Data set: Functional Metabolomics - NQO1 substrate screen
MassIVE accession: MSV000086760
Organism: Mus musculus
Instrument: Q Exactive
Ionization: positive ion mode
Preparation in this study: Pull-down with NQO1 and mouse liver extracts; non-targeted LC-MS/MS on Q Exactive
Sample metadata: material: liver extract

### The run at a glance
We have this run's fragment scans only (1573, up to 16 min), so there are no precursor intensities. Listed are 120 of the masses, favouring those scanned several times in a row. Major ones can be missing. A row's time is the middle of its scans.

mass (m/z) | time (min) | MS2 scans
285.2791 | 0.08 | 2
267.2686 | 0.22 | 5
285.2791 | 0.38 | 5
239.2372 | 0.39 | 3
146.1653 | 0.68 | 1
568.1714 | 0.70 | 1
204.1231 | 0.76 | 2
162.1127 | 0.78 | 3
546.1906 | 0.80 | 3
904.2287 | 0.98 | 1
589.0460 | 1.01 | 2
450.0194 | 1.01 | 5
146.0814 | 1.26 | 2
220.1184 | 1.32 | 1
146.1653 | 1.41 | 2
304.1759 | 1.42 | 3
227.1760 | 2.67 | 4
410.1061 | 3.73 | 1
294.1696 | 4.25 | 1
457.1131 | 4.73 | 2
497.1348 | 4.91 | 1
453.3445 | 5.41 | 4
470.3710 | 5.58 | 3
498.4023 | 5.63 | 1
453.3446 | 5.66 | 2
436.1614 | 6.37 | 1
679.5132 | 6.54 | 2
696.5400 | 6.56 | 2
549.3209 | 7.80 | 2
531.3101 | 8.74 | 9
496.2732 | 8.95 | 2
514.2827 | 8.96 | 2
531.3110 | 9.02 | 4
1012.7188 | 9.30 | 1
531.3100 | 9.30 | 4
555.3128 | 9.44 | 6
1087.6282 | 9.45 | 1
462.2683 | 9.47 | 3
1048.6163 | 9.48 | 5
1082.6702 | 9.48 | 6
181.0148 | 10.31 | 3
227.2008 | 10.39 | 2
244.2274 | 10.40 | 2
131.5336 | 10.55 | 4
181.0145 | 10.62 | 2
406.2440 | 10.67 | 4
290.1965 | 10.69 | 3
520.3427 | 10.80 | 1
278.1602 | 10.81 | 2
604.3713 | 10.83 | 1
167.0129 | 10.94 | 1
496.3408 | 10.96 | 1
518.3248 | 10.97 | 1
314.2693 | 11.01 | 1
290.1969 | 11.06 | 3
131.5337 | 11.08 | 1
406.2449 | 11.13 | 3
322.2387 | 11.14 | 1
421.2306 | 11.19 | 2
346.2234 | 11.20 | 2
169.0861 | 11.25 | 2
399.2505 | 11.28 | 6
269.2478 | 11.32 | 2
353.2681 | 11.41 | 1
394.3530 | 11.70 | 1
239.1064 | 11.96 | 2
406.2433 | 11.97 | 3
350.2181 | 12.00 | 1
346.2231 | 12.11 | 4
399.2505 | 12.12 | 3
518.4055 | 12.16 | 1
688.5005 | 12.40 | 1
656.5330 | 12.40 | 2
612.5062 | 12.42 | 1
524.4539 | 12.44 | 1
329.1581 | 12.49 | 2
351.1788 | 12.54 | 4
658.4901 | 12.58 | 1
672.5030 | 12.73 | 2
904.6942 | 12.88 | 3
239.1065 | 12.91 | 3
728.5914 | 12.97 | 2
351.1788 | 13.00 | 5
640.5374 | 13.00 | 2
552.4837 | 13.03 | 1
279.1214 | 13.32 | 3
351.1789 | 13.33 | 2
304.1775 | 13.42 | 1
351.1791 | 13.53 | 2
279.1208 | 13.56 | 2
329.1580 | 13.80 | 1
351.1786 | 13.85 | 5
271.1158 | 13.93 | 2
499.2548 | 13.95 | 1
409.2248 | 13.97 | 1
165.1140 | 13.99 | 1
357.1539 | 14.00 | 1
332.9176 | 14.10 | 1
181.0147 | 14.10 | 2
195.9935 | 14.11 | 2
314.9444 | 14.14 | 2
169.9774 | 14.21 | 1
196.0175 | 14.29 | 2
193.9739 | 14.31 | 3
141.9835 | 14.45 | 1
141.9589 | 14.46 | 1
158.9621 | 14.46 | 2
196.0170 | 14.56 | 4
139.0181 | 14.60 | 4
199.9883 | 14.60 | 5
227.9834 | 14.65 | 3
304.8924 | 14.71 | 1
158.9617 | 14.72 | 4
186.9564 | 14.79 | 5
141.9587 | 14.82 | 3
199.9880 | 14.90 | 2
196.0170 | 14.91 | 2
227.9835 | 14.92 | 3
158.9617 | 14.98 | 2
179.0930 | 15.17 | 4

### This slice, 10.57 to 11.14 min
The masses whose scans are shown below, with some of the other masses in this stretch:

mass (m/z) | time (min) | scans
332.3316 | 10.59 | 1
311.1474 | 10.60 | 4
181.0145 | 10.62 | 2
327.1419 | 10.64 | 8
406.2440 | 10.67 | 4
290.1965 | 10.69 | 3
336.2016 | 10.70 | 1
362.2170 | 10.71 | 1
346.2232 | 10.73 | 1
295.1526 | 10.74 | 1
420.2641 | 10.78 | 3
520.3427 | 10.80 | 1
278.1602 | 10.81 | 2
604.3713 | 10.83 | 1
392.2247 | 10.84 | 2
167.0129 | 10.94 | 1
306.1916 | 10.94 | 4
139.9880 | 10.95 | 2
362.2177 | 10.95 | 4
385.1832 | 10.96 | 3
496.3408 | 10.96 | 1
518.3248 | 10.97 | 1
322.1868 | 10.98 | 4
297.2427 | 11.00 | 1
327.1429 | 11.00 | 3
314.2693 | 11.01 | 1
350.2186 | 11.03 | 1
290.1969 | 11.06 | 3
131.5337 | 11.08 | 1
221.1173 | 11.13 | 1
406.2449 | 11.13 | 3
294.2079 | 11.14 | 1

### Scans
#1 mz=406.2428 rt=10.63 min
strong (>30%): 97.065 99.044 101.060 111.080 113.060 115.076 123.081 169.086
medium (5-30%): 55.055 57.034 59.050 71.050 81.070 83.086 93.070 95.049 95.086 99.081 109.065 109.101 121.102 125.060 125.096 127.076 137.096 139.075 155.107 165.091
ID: Ion C19H36NO8+, likely [M+NH4]+ of C19H32O8; structure open. Estimated probability 0.89.
Peaks: 55.055 C4H7+ | 57.034 C3H5O+ | 59.050 C3H7O+ | 71.050 C4H7O+ | 81.070 C6H9+ | 83.086 C6H11+ | 93.070 C7H9+ | 95.049 C6H7O+ | 95.086 C7H11+ | 97.065 C6H9O+ | 99.044 C5H7O2+ | 99.081 C6H11O+ | 101.060 C5H9O2+ | 109.065 C7H9O+ | 109.101 C8H13+ | 111.080 C7H11O+ | 113.060 C6H9O2+ | 115.076 C6H11O2+ | 125.060 C7H9O2+ | 125.096 C8H13O+ | 127.076 C7H11O2+ | 139.075 C8H11O2+ | 155.107 C9H15O2+ | 165.091 C10H13O2+ | 169.086 C9H13O3+

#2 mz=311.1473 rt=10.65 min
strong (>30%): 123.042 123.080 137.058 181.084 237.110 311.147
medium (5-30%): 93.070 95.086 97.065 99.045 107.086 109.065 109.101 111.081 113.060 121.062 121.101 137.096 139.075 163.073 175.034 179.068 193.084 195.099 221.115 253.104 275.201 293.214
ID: Ion C14H24NaO6+, likely [M+Na]+ of C14H24O6; structure open. Estimated probability 0.83.
Peaks: 93.070 C7H9+ | 95.086 C7H11+ | 97.065 C6H9O+ | 99.045 C5H7O2+ | 107.086 C8H11+ | 109.065 C7H9O+ | 109.101 C8H13+ | 111.081 C7H11O+ | 113.060 C6H9O2+ | 121.062 C6H10NaO+ | 123.042 C5H8NaO2+ | 137.058 C6H10NaO2+ | 139.075 C8H11O2+ | 163.073 C8H12NaO2+ | 179.068 C8H12NaO3+ | 181.084 C8H14NaO3+ | 193.084 C9H14NaO3+ | 195.099 C9H16NaO3+ | 221.115 C11H18NaO3+ (C3H6O3 lost) | 237.110 C11H18NaO4+ (C3H6O2 lost) | 253.104 C11H18NaO5+ (C3H6O lost) | 311.147 C14H24NaO6+ (precursor)

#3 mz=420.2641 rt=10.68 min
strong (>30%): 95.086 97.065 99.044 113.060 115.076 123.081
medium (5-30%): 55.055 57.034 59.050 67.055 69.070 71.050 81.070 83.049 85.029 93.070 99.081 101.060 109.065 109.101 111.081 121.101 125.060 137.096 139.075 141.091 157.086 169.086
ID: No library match. Formula: undetermined. Fragments with one fitting formula: 115.076 C6H11O2+, 111.081 C7H11O+, 109.101 C8H13+, 109.065 C7H9O+, 97.065 C6H9O+, 95.086 C7H11+, 93.070 C7H9+, 85.029 C4H5O2+, 83.049 C5H7O+, 81.070 C6H9+, 71.050 C4H7O+, 69.070 C5H9+, 67.055 C5H7+, 59.050 C3H7O+, 57.034 C3H5O+, 55.055 C4H7+.

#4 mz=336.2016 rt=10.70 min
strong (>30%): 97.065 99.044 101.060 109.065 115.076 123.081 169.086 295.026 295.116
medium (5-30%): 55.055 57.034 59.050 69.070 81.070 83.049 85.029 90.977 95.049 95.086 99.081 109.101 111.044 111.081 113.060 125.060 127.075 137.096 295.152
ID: Ion C15H30NO7+, likely [M+NH4]+ of C15H26O7; structure open. Estimated probability 0.88.
Peaks: 55.055 C4H7+ | 57.034 C3H5O+ | 59.050 C3H7O+ | 69.070 C5H9+ | 81.070 C6H9+ | 83.049 C5H7O+ | 85.029 C4H5O2+ | 95.049 C6H7O+ | 95.086 C7H11+ | 97.065 C6H9O+ | 99.044 C5H7O2+ | 99.081 C6H11O+ | 101.060 C5H9O2+ | 109.065 C7H9O+ | 109.101 C8H13+ | 111.044 C6H7O2+ | 111.081 C7H11O+ | 113.060 C6H9O2+ | 115.076 C6H11O2+ | 125.060 C7H9O2+ | 127.075 C7H11O2+ | 169.086 C9H13O3+

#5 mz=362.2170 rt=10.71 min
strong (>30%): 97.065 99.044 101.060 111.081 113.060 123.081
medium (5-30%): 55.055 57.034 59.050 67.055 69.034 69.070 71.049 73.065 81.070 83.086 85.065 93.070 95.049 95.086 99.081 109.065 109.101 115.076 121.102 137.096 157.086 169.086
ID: Ion C17H32NO7+, likely [M+NH4]+ of C17H28O7; structure open. Estimated probability 0.86.
Peaks: 55.055 C4H7+ | 57.034 C3H5O+ | 59.050 C3H7O+ | 67.055 C5H7+ | 69.034 C4H5O+ | 69.070 C5H9+ | 71.049 C4H7O+ | 73.065 C4H9O+ | 81.070 C6H9+ | 83.086 C6H11+ | 85.065 C5H9O+ | 93.070 C7H9+ | 95.049 C6H7O+ | 95.086 C7H11+ | 97.065 C6H9O+ | 99.044 C5H7O2+ | 99.081 C6H11O+ | 101.060 C5H9O2+ | 109.065 C7H9O+ | 109.101 C8H13+ | 111.081 C7H11O+ | 113.060 C6H9O2+ | 115.076 C6H11O2+ | 157.086 C8H13O3+ | 169.086 C9H13O3+

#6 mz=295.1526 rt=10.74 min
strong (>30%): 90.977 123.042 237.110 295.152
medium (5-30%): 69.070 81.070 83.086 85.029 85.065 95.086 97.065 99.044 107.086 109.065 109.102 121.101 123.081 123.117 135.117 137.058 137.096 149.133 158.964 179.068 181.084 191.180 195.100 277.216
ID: Best ion formula, uncertain: C14H24NaO5+. Estimated probability 0.54.
Peaks: 69.070 C5H9+ | 81.070 C6H9+ | 83.086 C6H11+ | 85.029 C4H5O2+ | 85.065 C5H9O+ | 95.086 C7H11+ | 97.065 C6H9O+ | 99.044 C5H7O2+ | 107.086 C8H11+ | 109.065 C7H9O+ | 109.102 C8H13+ | 123.042 C5H8NaO2+ | 123.117 C9H15+ | 135.117 C10H15+ | 137.058 C6H10NaO2+ | 149.133 C11H17+ | 179.068 C8H12NaO3+ | 181.084 C8H14NaO3+ | 195.100 C9H16NaO3+ | 237.110 C11H18NaO4+ (C3H6O lost) | 295.152 C14H24NaO5+ (precursor)

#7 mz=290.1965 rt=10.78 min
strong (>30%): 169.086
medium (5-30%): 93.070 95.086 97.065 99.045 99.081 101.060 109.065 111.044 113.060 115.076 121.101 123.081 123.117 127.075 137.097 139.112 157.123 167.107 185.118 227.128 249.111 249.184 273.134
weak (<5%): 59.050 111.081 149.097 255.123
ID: Ion C14H28NO5+, likely [M+NH4]+ of C14H24O5; structure open. Estimated probability 0.89.
Peaks: 59.050 C3H7O+ | 93.070 C7H9+ | 95.086 C7H11+ | 97.065 C6H9O+ | 99.045 C5H7O2+ | 99.081 C6H11O+ | 101.060 C5H9O2+ | 109.065 C7H9O+ | 111.044 C6H7O2+ | 111.081 C7H11O+ | 113.060 C6H9O2+ | 115.076 C6H11O2+ | 123.117 C9H15+ | 127.075 C7H11O2+ | 139.112 C9H15O+ | 149.097 C10H13O+ | 157.123 C9H17O2+ | 185.118 C10H17O3+ | 227.128 C12H19O4+

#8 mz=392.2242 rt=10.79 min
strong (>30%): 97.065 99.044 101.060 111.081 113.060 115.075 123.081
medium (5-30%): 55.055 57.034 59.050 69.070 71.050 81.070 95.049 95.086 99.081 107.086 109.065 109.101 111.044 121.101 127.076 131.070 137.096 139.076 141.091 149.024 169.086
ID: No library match. Formula candidates: C25H30NO3+, score 0.33. Fragments with one fitting formula: 127.076 C7H11O2+, 111.044 C6H7O2+, 109.101 C8H13+, 107.086 C8H11+, 101.060 C5H9O2+, 97.065 C6H9O+, 95.086 C7H11+, 95.049 C6H7O+, 81.070 C6H9+, 71.050 C4H7O+, 69.070 C5H9+, 59.050 C3H7O+, 57.034 C3H5O+, 55.055 C4H7+.

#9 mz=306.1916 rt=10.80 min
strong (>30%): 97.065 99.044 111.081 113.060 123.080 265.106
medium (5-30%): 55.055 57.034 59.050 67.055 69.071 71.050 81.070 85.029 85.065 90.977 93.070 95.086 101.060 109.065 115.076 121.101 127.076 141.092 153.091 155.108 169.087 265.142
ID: Ion C14H28NO6+, likely [M+NH4]+ of C14H24O6; structure open. Estimated probability 0.80.
Peaks: 55.055 C4H7+ | 57.034 C3H5O+ | 59.050 C3H7O+ | 67.055 C5H7+ | 69.071 C5H9+ | 71.050 C4H7O+ | 81.070 C6H9+ | 85.029 C4H5O2+ | 85.065 C5H9O+ | 93.070 C7H9+ | 95.086 C7H11+ | 97.065 C6H9O+ | 99.044 C5H7O2+ | 101.060 C5H9O2+ | 109.065 C7H9O+ | 111.081 C7H11O+ | 113.060 C6H9O2+ | 115.076 C6H11O2+ | 127.076 C7H11O2+ | 141.092 C8H13O2+ | 153.091 C9H13O2+ | 155.108 C9H15O2+

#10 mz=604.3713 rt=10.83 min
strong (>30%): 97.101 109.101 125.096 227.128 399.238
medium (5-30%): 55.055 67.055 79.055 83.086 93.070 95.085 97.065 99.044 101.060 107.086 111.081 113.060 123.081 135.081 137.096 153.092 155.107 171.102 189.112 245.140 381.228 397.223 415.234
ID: Best ion formula, uncertain: C30H54NO11+.
Peaks: 55.055 C4H7+ | 67.055 C5H7+ | 79.055 C6H7+ | 83.086 C6H11+ | 93.070 C7H9+ | 95.085 C7H11+ | 97.065 C6H9O+ | 97.101 C7H13+ | 99.044 C5H7O2+ | 101.060 C5H9O2+ | 107.086 C8H11+ | 109.101 C8H13+ | 111.081 C7H11O+ | 113.060 C6H9O2+ | 125.096 C8H13O+ | 135.081 C9H11O+ | 153.092 C9H13O2+ | 155.107 C9H15O2+ | 171.102 C9H15O3+ | 189.112 C9H17O4+ | 227.128 C12H19O4+ | 245.140 C12H21O5+ | 381.228 C21H33O6+ | 397.223 C21H33O7+ | 399.238 C21H35O7+ | 415.234 C21H35O8+

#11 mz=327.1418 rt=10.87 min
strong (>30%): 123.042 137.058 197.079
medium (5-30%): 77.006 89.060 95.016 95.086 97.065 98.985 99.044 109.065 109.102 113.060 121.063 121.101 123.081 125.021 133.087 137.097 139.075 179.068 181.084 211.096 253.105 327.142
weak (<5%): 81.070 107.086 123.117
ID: Ion C14H24NaO7+, likely [M+Na]+ of C14H24O7; structure open. Estimated probability 0.73.
Peaks: 81.070 C6H9+ | 89.060 C4H9O2+ | 95.086 C7H11+ | 97.065 C6H9O+ | 99.044 C5H7O2+ | 107.086 C8H11+ | 109.065 C7H9O+ | 109.102 C8H13+ | 113.060 C6H9O2+ | 121.063 C6H10NaO+ | 123.042 C5H8NaO2+ | 123.117 C9H15+ | 125.021 C4H6NaO3+ | 133.087 C6H13O3+ | 137.058 C6H10NaO2+ | 139.075 C8H11O2+ | 179.068 C8H12NaO3+ | 181.084 C8H14NaO3+ | 197.079 C8H14NaO4+ | 211.096 C9H16NaO4+ | 253.105 C11H18NaO5+ (C3H6O2 lost) | 327.142 C14H24NaO7+ (precursor)

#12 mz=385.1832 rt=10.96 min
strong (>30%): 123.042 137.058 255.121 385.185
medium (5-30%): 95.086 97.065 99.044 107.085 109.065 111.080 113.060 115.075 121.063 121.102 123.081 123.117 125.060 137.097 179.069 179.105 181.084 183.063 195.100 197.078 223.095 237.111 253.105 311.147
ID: Best ion formula, uncertain: C17H30NaO8+. Estimated probability 0.62.
Peaks: 95.086 C7H11+ | 97.065 C6H9O+ | 99.044 C5H7O2+ | 107.085 C8H11+ | 109.065 C7H9O+ | 111.080 C7H11O+ | 113.060 C6H9O2+ | 115.075 C6H11O2+ | 121.063 C6H10NaO+ | 123.042 C5H8NaO2+ | 123.117 C9H15+ | 125.060 C7H9O2+ | 137.058 C6H10NaO2+ | 179.069 C8H12NaO3+ | 179.105 C9H16NaO2+ | 181.084 C8H14NaO3+ | 183.063 C7H12NaO4+ | 195.100 C9H16NaO3+ | 197.078 C8H14NaO4+ | 223.095 C10H16NaO4+ | 237.111 C11H18NaO4+ | 253.105 C11H18NaO5+ | 255.121 C11H20NaO5+ | 311.147 C14H24NaO6+ (C3H6O2 lost) | 385.185 C17H30NaO8+ (precursor)

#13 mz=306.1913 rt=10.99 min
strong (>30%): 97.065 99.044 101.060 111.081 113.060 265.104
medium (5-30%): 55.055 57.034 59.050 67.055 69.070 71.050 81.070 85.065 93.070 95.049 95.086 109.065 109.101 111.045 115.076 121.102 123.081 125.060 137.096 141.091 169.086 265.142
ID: Ion C14H28NO6+, likely [M+NH4]+ of C14H24O6; structure open. Estimated probability 0.80.
Peaks: 55.055 C4H7+ | 57.034 C3H5O+ | 59.050 C3H7O+ | 67.055 C5H7+ | 69.070 C5H9+ | 71.050 C4H7O+ | 81.070 C6H9+ | 85.065 C5H9O+ | 93.070 C7H9+ | 95.049 C6H7O+ | 95.086 C7H11+ | 97.065 C6H9O+ | 99.044 C5H7O2+ | 101.060 C5H9O2+ | 109.065 C7H9O+ | 109.101 C8H13+ | 111.045 C6H7O2+ | 111.081 C7H11O+ | 113.060 C6H9O2+ | 115.076 C6H11O2+ | 125.060 C7H9O2+ | 141.091 C8H13O2+

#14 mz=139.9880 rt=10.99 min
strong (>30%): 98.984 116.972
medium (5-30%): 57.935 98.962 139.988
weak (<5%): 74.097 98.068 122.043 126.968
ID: Reads as inorganic or metal-containing ion. Estimated probability 0.80.

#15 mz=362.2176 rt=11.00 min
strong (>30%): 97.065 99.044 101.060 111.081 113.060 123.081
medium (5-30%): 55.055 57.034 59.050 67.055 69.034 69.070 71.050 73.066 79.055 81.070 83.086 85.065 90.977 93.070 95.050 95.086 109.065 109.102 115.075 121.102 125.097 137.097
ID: Ion C17H32NO7+, likely [M+NH4]+ of C17H28O7; structure open. Estimated probability 0.86.
Peaks: 55.055 C4H7+ | 57.034 C3H5O+ | 59.050 C3H7O+ | 67.055 C5H7+ | 69.034 C4H5O+ | 69.070 C5H9+ | 71.050 C4H7O+ | 73.066 C4H9O+ | 79.055 C6H7+ | 81.070 C6H9+ | 83.086 C6H11+ | 85.065 C5H9O+ | 93.070 C7H9+ | 95.050 C6H7O+ | 95.086 C7H11+ | 97.065 C6H9O+ | 99.044 C5H7O2+ | 101.060 C5H9O2+ | 109.065 C7H9O+ | 109.102 C8H13+ | 111.081 C7H11O+ | 113.060 C6H9O2+ | 115.075 C6H11O2+ | 125.097 C8H13O+

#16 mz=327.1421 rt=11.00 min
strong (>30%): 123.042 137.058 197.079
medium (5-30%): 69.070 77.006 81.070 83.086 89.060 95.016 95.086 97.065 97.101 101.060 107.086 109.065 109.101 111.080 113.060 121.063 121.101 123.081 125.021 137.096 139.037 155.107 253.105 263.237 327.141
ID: Ion C14H24NaO7+, likely [M+Na]+ of C14H24O7; structure open. Estimated probability 0.76.
Peaks: 69.070 C5H9+ | 81.070 C6H9+ | 83.086 C6H11+ | 89.060 C4H9O2+ | 95.086 C7H11+ | 97.065 C6H9O+ | 97.101 C7H13+ | 101.060 C5H9O2+ | 107.086 C8H11+ | 109.065 C7H9O+ | 109.101 C8H13+ | 111.080 C7H11O+ | 113.060 C6H9O2+ | 121.063 C6H10NaO+ | 123.042 C5H8NaO2+ | 125.021 C4H6NaO3+ | 137.058 C6H10NaO2+ | 139.037 C5H8NaO3+ | 155.107 C9H15O2+ | 197.079 C8H14NaO4+ | 253.105 C11H18NaO5+ (C3H6O2 lost) | 327.141 C14H24NaO7+ (precursor)

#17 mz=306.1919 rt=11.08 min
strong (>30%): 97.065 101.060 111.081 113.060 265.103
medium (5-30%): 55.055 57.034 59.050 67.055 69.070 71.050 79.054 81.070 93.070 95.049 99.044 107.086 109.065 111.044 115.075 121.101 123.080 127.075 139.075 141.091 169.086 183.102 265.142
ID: Ion C14H28NO6+, likely [M+NH4]+ of C14H24O6; structure open. This scan alone may not settle the call. Estimated probability 0.72.
Peaks: 55.055 C4H7+ | 57.034 C3H5O+ | 59.050 C3H7O+ | 67.055 C5H7+ | 69.070 C5H9+ | 71.050 C4H7O+ | 79.054 C6H7+ | 81.070 C6H9+ | 93.070 C7H9+ | 95.049 C6H7O+ | 97.065 C6H9O+ | 99.044 C5H7O2+ | 101.060 C5H9O2+ | 107.086 C8H11+ | 109.065 C7H9O+ | 111.044 C6H7O2+ | 111.081 C7H11O+ | 113.060 C6H9O2+ | 115.075 C6H11O2+ | 127.075 C7H11O2+ | 139.075 C8H11O2+ | 141.091 C8H13O2+

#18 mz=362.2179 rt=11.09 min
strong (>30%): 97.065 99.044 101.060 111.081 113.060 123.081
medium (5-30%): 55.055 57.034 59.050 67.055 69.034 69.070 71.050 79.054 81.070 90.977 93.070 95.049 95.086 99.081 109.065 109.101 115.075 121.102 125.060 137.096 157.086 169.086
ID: Ion C17H32NO7+, likely [M+NH4]+ of C17H28O7; structure open. Estimated probability 0.86.
Peaks: 55.055 C4H7+ | 57.034 C3H5O+ | 59.050 C3H7O+ | 67.055 C5H7+ | 69.034 C4H5O+ | 69.070 C5H9+ | 71.050 C4H7O+ | 79.054 C6H7+ | 81.070 C6H9+ | 93.070 C7H9+ | 95.049 C6H7O+ | 95.086 C7H11+ | 97.065 C6H9O+ | 99.044 C5H7O2+ | 99.081 C6H11O+ | 101.060 C5H9O2+ | 109.065 C7H9O+ | 109.101 C8H13+ | 111.081 C7H11O+ | 113.060 C6H9O2+ | 115.075 C6H11O2+ | 125.060 C7H9O2+ | 157.086 C8H13O3+ | 169.086 C9H13O3+

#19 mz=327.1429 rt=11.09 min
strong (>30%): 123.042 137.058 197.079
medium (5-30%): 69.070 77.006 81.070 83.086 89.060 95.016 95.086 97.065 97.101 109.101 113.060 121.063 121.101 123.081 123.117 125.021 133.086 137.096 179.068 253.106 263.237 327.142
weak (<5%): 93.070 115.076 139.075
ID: Ion C14H24NaO7+, likely [M+Na]+ of C14H24O7; structure open. Estimated probability 0.76.
Peaks: 69.070 C5H9+ | 81.070 C6H9+ | 83.086 C6H11+ | 89.060 C4H9O2+ | 93.070 C7H9+ | 95.086 C7H11+ | 97.065 C6H9O+ | 97.101 C7H13+ | 109.101 C8H13+ | 113.060 C6H9O2+ | 115.076 C6H11O2+ | 121.063 C6H10NaO+ | 123.042 C5H8NaO2+ | 123.117 C9H15+ | 125.021 C4H6NaO3+ | 133.086 C6H13O3+ | 137.058 C6H10NaO2+ | 139.075 C8H11O2+ | 179.068 C8H12NaO3+ | 197.079 C8H14NaO4+ | 253.106 C11H18NaO5+ (C3H6O2 lost) | 327.142 C14H24NaO7+ (precursor)

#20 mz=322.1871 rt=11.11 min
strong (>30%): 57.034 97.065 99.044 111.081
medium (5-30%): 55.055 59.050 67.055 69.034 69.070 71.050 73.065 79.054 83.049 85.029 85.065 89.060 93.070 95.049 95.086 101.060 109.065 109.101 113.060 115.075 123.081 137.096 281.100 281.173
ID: Ion C14H28NO7+, likely [M+NH4]+ of C14H24O7; structure open. Estimated probability 0.84.
Peaks: 55.055 C4H7+ | 57.034 C3H5O+ | 59.050 C3H7O+ | 67.055 C5H7+ | 69.034 C4H5O+ | 69.070 C5H9+ | 71.050 C4H7O+ | 73.065 C4H9O+ | 79.054 C6H7+ | 83.049 C5H7O+ | 85.029 C4H5O2+ | 85.065 C5H9O+ | 89.060 C4H9O2+ | 93.070 C7H9+ | 95.049 C6H7O+ | 95.086 C7H11+ | 97.065 C6H9O+ | 99.044 C5H7O2+ | 101.060 C5H9O2+ | 109.065 C7H9O+ | 109.101 C8H13+ | 111.081 C7H11O+ | 113.060 C6H9O2+ | 115.075 C6H11O2+

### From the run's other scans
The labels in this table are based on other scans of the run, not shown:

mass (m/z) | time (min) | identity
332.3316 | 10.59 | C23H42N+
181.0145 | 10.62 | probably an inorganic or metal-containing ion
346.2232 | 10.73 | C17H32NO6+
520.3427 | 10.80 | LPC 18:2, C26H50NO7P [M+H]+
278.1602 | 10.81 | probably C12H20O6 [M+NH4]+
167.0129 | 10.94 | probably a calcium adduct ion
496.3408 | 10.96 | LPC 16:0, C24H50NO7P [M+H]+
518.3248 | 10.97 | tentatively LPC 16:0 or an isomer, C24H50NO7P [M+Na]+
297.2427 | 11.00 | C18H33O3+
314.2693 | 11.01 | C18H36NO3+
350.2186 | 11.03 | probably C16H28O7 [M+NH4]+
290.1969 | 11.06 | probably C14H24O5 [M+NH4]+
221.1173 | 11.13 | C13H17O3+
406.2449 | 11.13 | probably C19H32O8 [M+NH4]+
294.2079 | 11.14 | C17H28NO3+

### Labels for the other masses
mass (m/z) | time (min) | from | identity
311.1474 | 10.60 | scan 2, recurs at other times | probably C14H24O6 [M+Na]+ (perhaps background, or a peak's tail)
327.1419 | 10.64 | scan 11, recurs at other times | probably C14H24O7 [M+Na]+ (perhaps background, or a peak's tail)
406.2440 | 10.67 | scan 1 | probably C19H32O8 [M+NH4]+
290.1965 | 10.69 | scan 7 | probably C14H24O5 [M+NH4]+
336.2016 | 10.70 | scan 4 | probably C15H26O7 [M+NH4]+
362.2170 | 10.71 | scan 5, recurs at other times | probably C17H28O7 [M+NH4]+ (perhaps background, or a peak's tail)
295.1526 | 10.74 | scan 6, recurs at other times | tentatively C14H24NaO5+ (perhaps background, or a peak's tail)
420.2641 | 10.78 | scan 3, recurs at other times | not assigned (perhaps background, or a peak's tail)
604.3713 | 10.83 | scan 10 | tentatively C30H54NO11+
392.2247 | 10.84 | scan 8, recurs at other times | not assigned (perhaps background, or a peak's tail)
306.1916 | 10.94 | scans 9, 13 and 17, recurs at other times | probably C14H24O6 [M+NH4]+ (perhaps background, or a peak's tail)
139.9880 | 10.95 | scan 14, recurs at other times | probably an inorganic or metal-containing ion (perhaps background, or a peak's tail)
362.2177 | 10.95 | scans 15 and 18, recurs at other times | probably C17H28O7 [M+NH4]+ (perhaps background, or a peak's tail)
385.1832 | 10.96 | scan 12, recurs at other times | tentatively C17H30NaO8+ (perhaps background, or a peak's tail)
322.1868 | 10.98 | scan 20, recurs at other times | probably C14H24O7 [M+NH4]+ (perhaps background, or a peak's tail)
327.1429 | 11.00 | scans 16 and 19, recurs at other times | probably C14H24O7 [M+Na]+ (perhaps background, or a peak's tail)
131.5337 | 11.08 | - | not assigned